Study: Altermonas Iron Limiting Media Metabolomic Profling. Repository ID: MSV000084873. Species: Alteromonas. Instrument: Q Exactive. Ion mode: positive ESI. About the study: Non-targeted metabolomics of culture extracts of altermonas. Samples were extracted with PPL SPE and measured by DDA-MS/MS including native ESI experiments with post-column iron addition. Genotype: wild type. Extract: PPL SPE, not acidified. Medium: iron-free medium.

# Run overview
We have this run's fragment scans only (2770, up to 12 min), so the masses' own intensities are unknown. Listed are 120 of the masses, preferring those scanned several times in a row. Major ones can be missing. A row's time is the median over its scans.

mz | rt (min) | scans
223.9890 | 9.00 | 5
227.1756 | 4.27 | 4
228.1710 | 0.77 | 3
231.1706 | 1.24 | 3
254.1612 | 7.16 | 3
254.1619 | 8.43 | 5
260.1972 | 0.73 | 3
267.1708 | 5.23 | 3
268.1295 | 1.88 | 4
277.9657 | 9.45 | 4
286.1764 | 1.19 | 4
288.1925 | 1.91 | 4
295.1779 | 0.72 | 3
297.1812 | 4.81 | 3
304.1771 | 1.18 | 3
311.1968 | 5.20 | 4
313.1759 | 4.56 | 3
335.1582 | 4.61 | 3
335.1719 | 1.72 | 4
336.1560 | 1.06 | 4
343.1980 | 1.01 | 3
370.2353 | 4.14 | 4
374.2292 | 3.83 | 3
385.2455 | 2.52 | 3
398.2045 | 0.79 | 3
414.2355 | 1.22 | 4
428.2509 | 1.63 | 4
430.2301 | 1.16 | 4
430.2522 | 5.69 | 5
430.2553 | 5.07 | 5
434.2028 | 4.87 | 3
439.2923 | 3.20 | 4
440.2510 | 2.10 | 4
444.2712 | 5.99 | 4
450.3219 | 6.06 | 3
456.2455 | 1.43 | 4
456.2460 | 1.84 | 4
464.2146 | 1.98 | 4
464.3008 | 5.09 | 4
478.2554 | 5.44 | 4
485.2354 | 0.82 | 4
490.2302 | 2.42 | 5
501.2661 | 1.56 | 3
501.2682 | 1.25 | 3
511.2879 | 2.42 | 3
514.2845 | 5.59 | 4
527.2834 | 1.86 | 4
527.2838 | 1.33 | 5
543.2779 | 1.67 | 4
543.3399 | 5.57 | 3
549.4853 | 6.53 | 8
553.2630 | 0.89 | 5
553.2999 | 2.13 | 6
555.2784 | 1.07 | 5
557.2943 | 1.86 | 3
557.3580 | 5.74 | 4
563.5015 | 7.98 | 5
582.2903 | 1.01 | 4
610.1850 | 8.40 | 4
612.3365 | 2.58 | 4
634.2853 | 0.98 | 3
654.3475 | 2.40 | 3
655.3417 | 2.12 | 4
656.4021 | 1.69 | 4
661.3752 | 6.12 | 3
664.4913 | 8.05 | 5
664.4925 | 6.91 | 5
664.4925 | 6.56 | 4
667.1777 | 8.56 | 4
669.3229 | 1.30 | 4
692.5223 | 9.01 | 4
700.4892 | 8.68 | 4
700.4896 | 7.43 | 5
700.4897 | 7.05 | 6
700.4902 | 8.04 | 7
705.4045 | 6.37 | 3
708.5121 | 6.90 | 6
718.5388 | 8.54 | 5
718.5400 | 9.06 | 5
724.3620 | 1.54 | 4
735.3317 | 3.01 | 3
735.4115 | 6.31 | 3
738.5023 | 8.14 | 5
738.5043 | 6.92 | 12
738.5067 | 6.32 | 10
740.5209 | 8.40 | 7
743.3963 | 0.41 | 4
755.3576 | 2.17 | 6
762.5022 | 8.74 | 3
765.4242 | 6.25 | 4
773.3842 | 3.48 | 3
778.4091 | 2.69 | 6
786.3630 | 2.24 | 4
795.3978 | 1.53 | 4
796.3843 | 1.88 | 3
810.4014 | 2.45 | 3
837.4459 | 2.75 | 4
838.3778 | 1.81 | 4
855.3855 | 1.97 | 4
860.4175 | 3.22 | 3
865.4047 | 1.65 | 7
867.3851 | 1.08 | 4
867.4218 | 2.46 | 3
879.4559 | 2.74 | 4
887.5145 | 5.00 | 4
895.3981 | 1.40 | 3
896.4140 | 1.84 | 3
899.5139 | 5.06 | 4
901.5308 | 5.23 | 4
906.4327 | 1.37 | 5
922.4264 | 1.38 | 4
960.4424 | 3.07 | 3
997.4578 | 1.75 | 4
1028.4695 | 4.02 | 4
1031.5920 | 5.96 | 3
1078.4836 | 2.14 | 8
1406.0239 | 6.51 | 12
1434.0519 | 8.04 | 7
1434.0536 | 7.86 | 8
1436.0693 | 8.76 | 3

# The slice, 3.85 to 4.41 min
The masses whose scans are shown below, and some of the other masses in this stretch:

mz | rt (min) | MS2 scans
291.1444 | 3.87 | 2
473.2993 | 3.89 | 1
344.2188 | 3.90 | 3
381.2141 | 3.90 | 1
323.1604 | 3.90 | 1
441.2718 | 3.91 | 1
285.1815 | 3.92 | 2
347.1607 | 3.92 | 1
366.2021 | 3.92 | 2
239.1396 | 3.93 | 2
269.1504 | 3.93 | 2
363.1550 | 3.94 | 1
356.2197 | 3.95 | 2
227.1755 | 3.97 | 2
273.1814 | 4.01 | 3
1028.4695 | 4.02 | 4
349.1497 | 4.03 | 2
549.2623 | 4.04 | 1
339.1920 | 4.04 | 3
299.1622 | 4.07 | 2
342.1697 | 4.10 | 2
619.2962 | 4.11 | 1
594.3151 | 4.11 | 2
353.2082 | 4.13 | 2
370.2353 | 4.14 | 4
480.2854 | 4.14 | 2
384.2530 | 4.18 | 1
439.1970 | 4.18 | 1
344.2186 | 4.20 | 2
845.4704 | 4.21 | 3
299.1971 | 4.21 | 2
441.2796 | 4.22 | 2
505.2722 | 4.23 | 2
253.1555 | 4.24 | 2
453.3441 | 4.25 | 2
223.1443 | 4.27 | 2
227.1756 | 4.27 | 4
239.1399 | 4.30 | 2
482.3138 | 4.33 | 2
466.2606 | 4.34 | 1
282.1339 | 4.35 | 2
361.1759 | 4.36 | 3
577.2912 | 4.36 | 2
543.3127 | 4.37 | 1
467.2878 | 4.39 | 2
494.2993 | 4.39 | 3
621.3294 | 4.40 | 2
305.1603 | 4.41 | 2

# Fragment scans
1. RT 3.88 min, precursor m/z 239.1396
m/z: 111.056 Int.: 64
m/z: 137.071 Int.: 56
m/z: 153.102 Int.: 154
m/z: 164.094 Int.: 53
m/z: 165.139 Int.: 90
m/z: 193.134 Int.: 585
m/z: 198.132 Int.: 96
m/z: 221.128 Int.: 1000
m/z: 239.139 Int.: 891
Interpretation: Ion C12H19N2O3+, likely [M+H]+ of C12H18N2O3; structure open.
Assigned peaks: 111.056 = C5H7N2O+; 137.071 = C7H9N2O+; 153.102 = C8H13N2O+ (loss of C4H6O2); 165.139 = C10H17N2+ (loss of C2H2O3); 193.134 = C11H17N2O+ (loss of CH2O2); 221.128 = C12H17N2O2+ (loss of H2O); 239.139 = C12H19N2O3+ (precursor)

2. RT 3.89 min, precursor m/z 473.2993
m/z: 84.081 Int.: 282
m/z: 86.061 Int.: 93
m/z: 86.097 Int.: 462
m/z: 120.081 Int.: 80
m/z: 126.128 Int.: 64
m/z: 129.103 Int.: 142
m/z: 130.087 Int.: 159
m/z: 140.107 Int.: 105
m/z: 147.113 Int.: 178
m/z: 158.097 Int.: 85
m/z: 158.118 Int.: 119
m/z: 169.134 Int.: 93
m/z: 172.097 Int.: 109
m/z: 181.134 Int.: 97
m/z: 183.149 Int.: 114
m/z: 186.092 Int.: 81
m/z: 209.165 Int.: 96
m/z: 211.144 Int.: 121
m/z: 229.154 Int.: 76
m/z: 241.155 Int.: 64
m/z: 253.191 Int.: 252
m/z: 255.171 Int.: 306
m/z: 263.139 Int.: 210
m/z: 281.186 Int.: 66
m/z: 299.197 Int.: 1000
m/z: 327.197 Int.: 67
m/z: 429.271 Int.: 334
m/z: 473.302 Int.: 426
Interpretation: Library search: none. Formula: undetermined. Fragments with one fitting formula: 172.097 C8H14NO3+, 169.134 C9H17N2O+, 158.118 C8H16NO2+, 158.097 C11H12N+, 147.113 C6H15N2O2+, 140.107 C8H14NO+, 130.087 C6H12NO2+, 129.103 C6H13N2O+, 126.128 C8H16N+, 120.081 C8H10N+, 86.097 C5H12N+, 86.061 C4H8NO+, 84.081 C5H10N+.

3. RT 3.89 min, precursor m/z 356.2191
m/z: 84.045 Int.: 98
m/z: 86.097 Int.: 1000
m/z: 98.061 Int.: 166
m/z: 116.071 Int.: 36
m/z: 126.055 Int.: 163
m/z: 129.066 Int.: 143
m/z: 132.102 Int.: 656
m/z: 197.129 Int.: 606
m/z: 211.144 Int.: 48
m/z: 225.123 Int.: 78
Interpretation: Composition C17H30N3O5+; not identified further.
Assigned peaks: 84.045 = C4H6NO+; 86.097 = C5H12N+; 98.061 = C5H8NO+; 126.055 = C6H8NO2+; 129.066 = C5H9N2O2+; 132.102 = C6H14NO2+; 197.129 = C10H17N2O2+; 211.144 = C11H19N2O2+; 225.123 = C11H17N2O3+

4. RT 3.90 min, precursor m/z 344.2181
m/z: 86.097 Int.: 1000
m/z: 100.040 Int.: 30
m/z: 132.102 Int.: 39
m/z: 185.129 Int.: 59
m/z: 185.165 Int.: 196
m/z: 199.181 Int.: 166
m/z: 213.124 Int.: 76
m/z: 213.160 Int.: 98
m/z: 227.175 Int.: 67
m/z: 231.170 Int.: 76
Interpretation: Ion C16H30N3O5+, likely [M+H]+ of C16H29N3O5; structure open. Likely class: Carboxylic acids and derivatives.
Assigned peaks: 86.097 = C5H12N+; 185.129 = C9H17N2O2+; 185.165 = C10H21N2O+; 199.181 = C11H23N2O+; 213.124 = C10H17N2O3+; 213.160 = C11H21N2O2+; 227.175 = C12H23N2O2+; 231.170 = C11H23N2O3+

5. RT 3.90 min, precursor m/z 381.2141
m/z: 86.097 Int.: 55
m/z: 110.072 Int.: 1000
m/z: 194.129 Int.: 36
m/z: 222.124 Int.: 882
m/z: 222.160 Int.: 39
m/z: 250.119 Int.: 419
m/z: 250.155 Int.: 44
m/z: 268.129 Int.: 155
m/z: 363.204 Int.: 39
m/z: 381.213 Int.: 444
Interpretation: Ion C18H29N4O5+, likely [M+H]+ of C18H28N4O5; structure open. Likely class: Carboxylic acids and derivatives.
Assigned peaks: 86.097 = C5H12N+; 110.072 = C5H8N3+; 222.124 = C11H16N3O2+; 250.119 = C12H16N3O3+; 250.155 = C13H20N3O2+; 268.129 = C12H18N3O4+; 381.213 = C18H29N4O5+ (precursor)

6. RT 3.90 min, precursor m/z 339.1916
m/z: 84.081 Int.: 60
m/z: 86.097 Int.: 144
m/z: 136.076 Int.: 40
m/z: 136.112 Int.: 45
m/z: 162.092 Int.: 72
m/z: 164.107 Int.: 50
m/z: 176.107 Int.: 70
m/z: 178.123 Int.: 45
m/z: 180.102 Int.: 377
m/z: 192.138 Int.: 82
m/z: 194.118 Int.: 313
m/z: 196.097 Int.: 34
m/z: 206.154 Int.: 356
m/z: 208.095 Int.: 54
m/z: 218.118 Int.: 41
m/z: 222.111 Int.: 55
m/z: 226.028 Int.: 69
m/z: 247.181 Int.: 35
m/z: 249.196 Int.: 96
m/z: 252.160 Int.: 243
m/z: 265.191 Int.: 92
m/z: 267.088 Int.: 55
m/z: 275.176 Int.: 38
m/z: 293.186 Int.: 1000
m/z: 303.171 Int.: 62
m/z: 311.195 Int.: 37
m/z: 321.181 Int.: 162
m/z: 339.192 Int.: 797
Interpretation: Ion C17H27N2O5+, likely [M+H]+ of C17H26N2O5; structure open. Likely class: Carboxylic acids and derivatives.
Assigned peaks: 84.081 = C5H10N+; 86.097 = C5H12N+; 136.112 = C9H14N+; 162.092 = C10H12NO+; 164.107 = C10H14NO+; 176.107 = C11H14NO+; 178.123 = C11H16NO+; 180.102 = C10H14NO2+; 192.138 = C12H18NO+; 194.118 = C11H16NO2+; 206.154 = C13H20NO+; 218.118 = C13H16NO2+; 249.196 = C15H25N2O+ (loss of C2H2O4); 252.160 = C14H22NO3+ (loss of C3H5NO2); 265.191 = C15H25N2O2+ (loss of C2H2O3); 293.186 = C16H25N2O3+ (loss of CH2O2); 303.171 = C17H23N2O3+ (loss of 2 H2O); 321.181 = C17H25N2O4+ (loss of H2O); 339.192 = C17H27N2O5+ (precursor)

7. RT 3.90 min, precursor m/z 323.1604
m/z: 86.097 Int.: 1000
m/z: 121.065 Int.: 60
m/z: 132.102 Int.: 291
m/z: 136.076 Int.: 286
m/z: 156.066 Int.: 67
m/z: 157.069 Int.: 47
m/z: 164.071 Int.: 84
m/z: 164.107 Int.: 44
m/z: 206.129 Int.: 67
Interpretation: Ion C16H23N2O5+, likely [M+H]+ of C16H22N2O5; structure open. Likely class: Carboxylic acids and derivatives.
Assigned peaks: 86.097 = C5H12N+; 121.065 = C8H9O+; 132.102 = C6H14NO2+; 136.076 = C8H10NO+; 156.066 = C7H10NO3+; 164.071 = C9H10NO2+; 164.107 = C10H14NO+

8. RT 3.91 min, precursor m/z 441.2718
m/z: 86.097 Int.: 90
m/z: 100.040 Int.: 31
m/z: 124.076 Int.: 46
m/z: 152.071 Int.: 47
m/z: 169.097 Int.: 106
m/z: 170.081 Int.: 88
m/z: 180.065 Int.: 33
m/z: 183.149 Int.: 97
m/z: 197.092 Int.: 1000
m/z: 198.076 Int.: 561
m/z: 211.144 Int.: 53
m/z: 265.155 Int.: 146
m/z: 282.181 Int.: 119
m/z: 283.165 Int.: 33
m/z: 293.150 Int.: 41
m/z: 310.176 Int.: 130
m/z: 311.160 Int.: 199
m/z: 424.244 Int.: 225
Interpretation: Ion C21H37N4O6+, likely [M+H]+ of C21H36N4O6; structure open. Likely class: Carboxylic acids and derivatives.
Assigned peaks: 86.097 = C5H12N+; 124.076 = C7H10NO+; 152.071 = C8H10NO2+; 169.097 = C8H13N2O2+; 170.081 = C8H12NO3+; 183.149 = C10H19N2O+; 197.092 = C9H13N2O3+; 198.076 = C9H12NO4+; 211.144 = C11H19N2O2+; 265.155 = C14H21N2O3+; 282.181 = C14H24N3O3+; 293.150 = C15H21N2O4+; 310.176 = C15H24N3O4+; 311.160 = C15H23N2O5+; 424.244 = C21H34N3O6+ (loss of NH3)

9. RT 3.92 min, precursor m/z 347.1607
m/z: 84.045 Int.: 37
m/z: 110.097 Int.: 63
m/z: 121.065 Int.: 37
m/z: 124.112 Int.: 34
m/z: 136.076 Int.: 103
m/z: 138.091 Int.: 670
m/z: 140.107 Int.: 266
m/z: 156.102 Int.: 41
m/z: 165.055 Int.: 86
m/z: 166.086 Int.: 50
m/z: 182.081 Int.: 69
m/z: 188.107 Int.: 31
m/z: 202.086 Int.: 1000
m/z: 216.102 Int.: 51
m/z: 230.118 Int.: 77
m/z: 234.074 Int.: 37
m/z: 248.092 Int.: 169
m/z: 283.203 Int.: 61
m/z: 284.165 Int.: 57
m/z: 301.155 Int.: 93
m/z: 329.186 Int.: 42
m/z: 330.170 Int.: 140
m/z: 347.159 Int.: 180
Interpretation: Ion C18H23N2O5+, likely [M+H]+ of C18H22N2O5; structure open.
Assigned peaks: 110.097 = C7H12N+; 136.076 = C8H10NO+; 138.091 = C8H12NO+; 140.107 = C8H14NO+; 156.102 = C8H14NO2+; 165.055 = C9H9O3+; 166.086 = C9H12NO2+; 182.081 = C9H12NO3+; 202.086 = C12H12NO2+; 216.102 = C13H14NO2+; 230.118 = C14H16NO2+; 248.092 = C13H14NO4+ (loss of C5H9NO); 301.155 = C17H21N2O3+ (loss of CH2O2); 347.159 = C18H23N2O5+ (precursor)

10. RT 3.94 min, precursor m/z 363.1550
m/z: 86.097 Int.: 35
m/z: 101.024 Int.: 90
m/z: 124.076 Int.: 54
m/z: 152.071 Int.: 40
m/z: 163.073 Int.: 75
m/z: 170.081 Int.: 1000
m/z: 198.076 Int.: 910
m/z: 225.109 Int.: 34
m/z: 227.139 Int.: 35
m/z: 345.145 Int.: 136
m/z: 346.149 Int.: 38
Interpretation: Ion C18H23N2O6+, likely [M+H]+ of C18H22N2O6; structure open. Likely class: Carboxylic acids and derivatives.
Assigned peaks: 101.024 = C4H5O3+; 124.076 = C7H10NO+; 152.071 = C8H10NO2+; 170.081 = C8H12NO3+; 198.076 = C9H12NO4+; 345.145 = C18H21N2O5+ (loss of H2O)
Possible structures for C18H22N2O6 [M+H]+ (probability): O=C(O)CCC(=O)N1CCCC1C(=O)NC(Cc1ccccc1)C(=O)O (in silico) 19%; something else 81%

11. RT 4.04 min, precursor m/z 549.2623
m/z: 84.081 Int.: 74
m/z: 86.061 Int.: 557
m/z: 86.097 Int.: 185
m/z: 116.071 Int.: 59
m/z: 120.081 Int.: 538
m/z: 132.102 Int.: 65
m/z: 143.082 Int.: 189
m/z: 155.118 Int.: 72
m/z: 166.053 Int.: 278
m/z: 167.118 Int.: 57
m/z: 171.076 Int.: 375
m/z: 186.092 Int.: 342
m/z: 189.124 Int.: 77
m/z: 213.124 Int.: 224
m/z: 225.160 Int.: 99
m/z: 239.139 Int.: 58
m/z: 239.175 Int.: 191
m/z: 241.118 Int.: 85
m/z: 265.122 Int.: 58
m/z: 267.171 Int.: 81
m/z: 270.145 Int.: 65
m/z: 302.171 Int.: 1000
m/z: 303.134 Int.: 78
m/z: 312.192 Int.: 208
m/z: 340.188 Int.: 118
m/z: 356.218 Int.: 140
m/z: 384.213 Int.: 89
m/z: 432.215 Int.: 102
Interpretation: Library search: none. Formula: undetermined. Fragments with one fitting formula: 171.076 C7H11N2O3+, 167.118 C9H15N2O+, 155.118 C8H15N2O+, 143.082 C6H11N2O2+, 132.102 C6H14NO2+, 120.081 C8H10N+, 116.071 C5H10NO2+, 86.097 C5H12N+, 86.061 C4H8NO+, 84.081 C5H10N+.

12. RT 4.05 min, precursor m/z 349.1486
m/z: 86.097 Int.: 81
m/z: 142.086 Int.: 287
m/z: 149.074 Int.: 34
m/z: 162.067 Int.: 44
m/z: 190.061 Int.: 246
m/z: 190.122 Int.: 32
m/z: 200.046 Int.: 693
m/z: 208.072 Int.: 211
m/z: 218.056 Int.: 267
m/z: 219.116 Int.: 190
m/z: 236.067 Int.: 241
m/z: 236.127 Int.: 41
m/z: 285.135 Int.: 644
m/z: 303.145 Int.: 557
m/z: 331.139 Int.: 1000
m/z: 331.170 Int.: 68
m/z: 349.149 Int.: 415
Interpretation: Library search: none. Formula: undetermined. Neutral losses: H2O to 331.139. Fragments with one fitting formula: 142.086 C7H12NO2+, 86.097 C5H12N+.

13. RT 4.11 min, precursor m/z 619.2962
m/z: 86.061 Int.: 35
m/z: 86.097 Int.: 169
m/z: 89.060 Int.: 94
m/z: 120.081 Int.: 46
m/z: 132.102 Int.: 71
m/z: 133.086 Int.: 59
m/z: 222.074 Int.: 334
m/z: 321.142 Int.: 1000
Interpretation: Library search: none. Formula: undetermined. Fragments with one fitting formula: 133.086 C6H13O3+, 132.102 C6H14NO2+, 89.060 C4H9O2+, 86.097 C5H12N+.

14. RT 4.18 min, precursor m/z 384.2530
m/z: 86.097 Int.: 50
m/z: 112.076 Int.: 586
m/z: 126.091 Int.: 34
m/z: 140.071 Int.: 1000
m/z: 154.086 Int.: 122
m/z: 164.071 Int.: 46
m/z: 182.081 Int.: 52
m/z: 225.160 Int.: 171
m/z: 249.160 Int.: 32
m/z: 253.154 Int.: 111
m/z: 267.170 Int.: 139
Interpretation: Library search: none. Candidate ion formulas, none certain: C24H34NO3+ 0.50. If right, neutral C24H33NO3, [M+H]+. Under C24H34NO3+: assigned ions: 182.081 C9H12NO3+, 164.071 C9H10NO2+, 154.086 C8H12NO2+, 140.071 C7H10NO2+, 112.076 C6H10NO+, 86.097 C5H12N+.

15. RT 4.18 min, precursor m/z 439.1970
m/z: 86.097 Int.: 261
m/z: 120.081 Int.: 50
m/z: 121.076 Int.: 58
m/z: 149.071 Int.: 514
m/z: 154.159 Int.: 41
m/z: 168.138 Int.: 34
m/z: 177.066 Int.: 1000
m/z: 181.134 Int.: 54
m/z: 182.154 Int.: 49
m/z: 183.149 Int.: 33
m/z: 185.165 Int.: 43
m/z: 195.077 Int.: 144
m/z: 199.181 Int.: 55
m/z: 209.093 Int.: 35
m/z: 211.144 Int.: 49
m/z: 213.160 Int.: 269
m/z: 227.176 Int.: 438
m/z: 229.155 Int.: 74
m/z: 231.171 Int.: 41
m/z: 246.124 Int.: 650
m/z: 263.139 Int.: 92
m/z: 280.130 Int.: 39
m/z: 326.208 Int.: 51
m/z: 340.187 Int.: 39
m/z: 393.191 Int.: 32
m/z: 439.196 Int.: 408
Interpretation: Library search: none. Candidate ion formulas, none certain: C19H33N2NaO6P+ 0.14. Fragments with one fitting formula: 121.076 C7H9N2+, 120.081 C8H10N+, 86.097 C5H12N+.

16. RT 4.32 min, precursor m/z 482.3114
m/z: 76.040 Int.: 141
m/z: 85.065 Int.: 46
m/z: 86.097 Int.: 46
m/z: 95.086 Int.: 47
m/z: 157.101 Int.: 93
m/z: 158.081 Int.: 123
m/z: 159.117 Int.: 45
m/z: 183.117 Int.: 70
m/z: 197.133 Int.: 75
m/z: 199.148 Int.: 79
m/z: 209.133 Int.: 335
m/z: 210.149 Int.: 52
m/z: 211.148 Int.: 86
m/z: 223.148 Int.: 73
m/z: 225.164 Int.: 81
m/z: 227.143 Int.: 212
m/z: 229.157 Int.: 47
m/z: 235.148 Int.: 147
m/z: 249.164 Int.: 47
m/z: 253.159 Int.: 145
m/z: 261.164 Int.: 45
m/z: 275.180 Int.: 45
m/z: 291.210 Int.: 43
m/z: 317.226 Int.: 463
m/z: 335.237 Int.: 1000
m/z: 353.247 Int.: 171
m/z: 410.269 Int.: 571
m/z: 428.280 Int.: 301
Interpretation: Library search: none. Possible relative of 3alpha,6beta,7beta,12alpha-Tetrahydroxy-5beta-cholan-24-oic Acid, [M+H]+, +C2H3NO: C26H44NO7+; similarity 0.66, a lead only. Candidate ion formulas, none certain: C26H44NO7+ 0.88. Under C26H44NO7+: assigned ions: 428.280 C26H38NO4+, 410.269 C26H36NO3+, 353.247 C24H33O2+, 335.237 C24H31O+, 317.226 C24H29+, 261.164 C20H21+, 253.159 C18H21O+, 249.164 C19H21+, 235.148 C18H19+, 227.143 C16H19O+, 225.164 C17H21+, 223.148 C17H19+, 211.148 C16H19+, 210.149 C12H20NO2+, 209.133 C16H17+, 199.148 C15H19+, 197.133 C15H17+, 183.117 C14H15+, 159.117 C12H15+, 158.081 C7H12NO3+, 157.101 C12H13+, 95.086 C7H11+, 86.097 C5H12N+, 85.065 C5H9O+, 76.040 C2H6NO2+. Neutral losses: 3 H2O to 428.280.

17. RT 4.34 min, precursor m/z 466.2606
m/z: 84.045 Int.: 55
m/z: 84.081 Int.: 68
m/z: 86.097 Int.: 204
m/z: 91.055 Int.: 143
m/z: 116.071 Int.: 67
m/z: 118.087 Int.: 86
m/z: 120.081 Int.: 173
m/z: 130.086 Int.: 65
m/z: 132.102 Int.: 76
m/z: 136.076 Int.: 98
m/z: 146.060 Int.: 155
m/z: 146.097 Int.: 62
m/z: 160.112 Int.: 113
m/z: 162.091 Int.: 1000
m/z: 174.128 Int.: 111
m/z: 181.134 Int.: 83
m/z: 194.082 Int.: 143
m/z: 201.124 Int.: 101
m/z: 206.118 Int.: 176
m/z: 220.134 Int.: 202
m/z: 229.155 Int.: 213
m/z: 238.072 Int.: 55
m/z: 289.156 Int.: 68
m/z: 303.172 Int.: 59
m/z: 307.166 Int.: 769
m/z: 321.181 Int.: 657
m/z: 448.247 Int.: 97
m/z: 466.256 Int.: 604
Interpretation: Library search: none. Formula: undetermined. Fragments with one fitting formula: 174.128 C12H16N+, 160.112 C11H14N+, 146.097 C10H12N+, 136.076 C8H10NO+, 132.102 C6H14NO2+, 130.086 C6H12NO2+, 120.081 C8H10N+, 118.087 C5H12NO2+, 116.071 C5H10NO2+, 91.055 C7H7+, 86.097 C5H12N+, 84.081 C5H10N+.

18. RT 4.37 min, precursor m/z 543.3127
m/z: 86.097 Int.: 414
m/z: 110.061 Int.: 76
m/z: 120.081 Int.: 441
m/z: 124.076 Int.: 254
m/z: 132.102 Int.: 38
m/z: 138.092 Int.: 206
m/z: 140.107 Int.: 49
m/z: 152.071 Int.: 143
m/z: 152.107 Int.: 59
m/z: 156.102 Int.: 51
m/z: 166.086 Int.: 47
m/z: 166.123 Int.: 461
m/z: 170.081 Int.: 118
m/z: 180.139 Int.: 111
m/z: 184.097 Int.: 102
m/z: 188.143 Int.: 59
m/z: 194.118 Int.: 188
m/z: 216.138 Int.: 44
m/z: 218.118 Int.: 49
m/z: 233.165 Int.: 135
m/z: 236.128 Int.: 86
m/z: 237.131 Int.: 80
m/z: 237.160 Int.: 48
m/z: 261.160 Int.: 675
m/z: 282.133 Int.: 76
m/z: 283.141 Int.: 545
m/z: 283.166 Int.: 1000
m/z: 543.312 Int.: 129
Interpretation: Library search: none. Formula: undetermined. Fragments with one fitting formula: 170.081 C8H12NO3+, 166.123 C10H16NO+, 156.102 C8H14NO2+, 152.107 C9H14NO+, 152.071 C8H10NO2+, 138.092 C8H12NO+, 124.076 C7H10NO+, 120.081 C8H10N+, 110.061 C6H8NO+, 86.097 C5H12N+.

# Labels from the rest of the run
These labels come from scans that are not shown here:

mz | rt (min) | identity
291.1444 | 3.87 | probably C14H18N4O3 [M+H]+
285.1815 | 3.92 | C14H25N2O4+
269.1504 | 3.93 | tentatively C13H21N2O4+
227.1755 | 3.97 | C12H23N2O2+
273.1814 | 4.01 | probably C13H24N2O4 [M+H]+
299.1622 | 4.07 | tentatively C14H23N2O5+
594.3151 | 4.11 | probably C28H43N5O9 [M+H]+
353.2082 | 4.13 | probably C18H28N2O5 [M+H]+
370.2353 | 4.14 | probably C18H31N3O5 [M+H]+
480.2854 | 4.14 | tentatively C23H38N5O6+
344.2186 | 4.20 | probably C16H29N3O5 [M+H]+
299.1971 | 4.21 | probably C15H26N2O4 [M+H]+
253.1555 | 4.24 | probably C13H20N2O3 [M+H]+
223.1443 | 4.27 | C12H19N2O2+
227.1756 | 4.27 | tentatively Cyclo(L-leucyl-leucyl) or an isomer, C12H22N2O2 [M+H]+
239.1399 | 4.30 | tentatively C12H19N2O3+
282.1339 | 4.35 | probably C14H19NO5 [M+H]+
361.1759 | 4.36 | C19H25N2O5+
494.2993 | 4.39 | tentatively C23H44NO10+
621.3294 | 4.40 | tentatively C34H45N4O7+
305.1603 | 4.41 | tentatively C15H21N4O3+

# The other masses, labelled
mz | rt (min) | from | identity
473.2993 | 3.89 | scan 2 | no label
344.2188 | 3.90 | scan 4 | probably C16H29N3O5 [M+H]+
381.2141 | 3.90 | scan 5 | probably C18H28N4O5 [M+H]+
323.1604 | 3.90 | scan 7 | probably C16H22N2O5 [M+H]+
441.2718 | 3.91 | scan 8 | probably C21H36N4O6 [M+H]+
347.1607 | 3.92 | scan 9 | probably C18H22N2O5 [M+H]+
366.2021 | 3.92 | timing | probably [M+Na]+ of the molecule that gives 344.2188 (C16H29N3O5)
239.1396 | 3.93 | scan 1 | probably C12H18N2O3 [M+H]+
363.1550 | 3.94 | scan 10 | probably C18H22N2O6 [M+H]+
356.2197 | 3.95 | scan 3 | C17H30N3O5+
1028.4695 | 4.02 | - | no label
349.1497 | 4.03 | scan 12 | no label
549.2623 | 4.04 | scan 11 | no label
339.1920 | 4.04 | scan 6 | probably C17H26N2O5 [M+H]+
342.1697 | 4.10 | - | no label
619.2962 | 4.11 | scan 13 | no label
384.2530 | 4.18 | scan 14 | no label
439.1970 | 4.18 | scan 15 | no label
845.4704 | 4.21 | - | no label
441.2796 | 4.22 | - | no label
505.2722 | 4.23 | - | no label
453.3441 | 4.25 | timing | probably [2M+H]+ of the molecule that gives 227.1756 (tentatively Cyclo(L-leucyl-leucyl) or an isomer)
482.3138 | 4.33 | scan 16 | no label
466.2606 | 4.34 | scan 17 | no label
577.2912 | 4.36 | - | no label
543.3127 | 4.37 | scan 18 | no label
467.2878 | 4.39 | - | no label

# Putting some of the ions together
- At 3.90 min, 2 masses probably come from one molecule, C16H29N3O5: 344.2188 [M+H]+ and 366.2021 [M+Na]+.
- At 4.27 min, 2 masses probably come from one molecule, tentatively Cyclo(L-leucyl-leucyl) or an isomer (C12H22N2O2): 227.1756 [M+H]+ and 453.3441 [2M+H]+.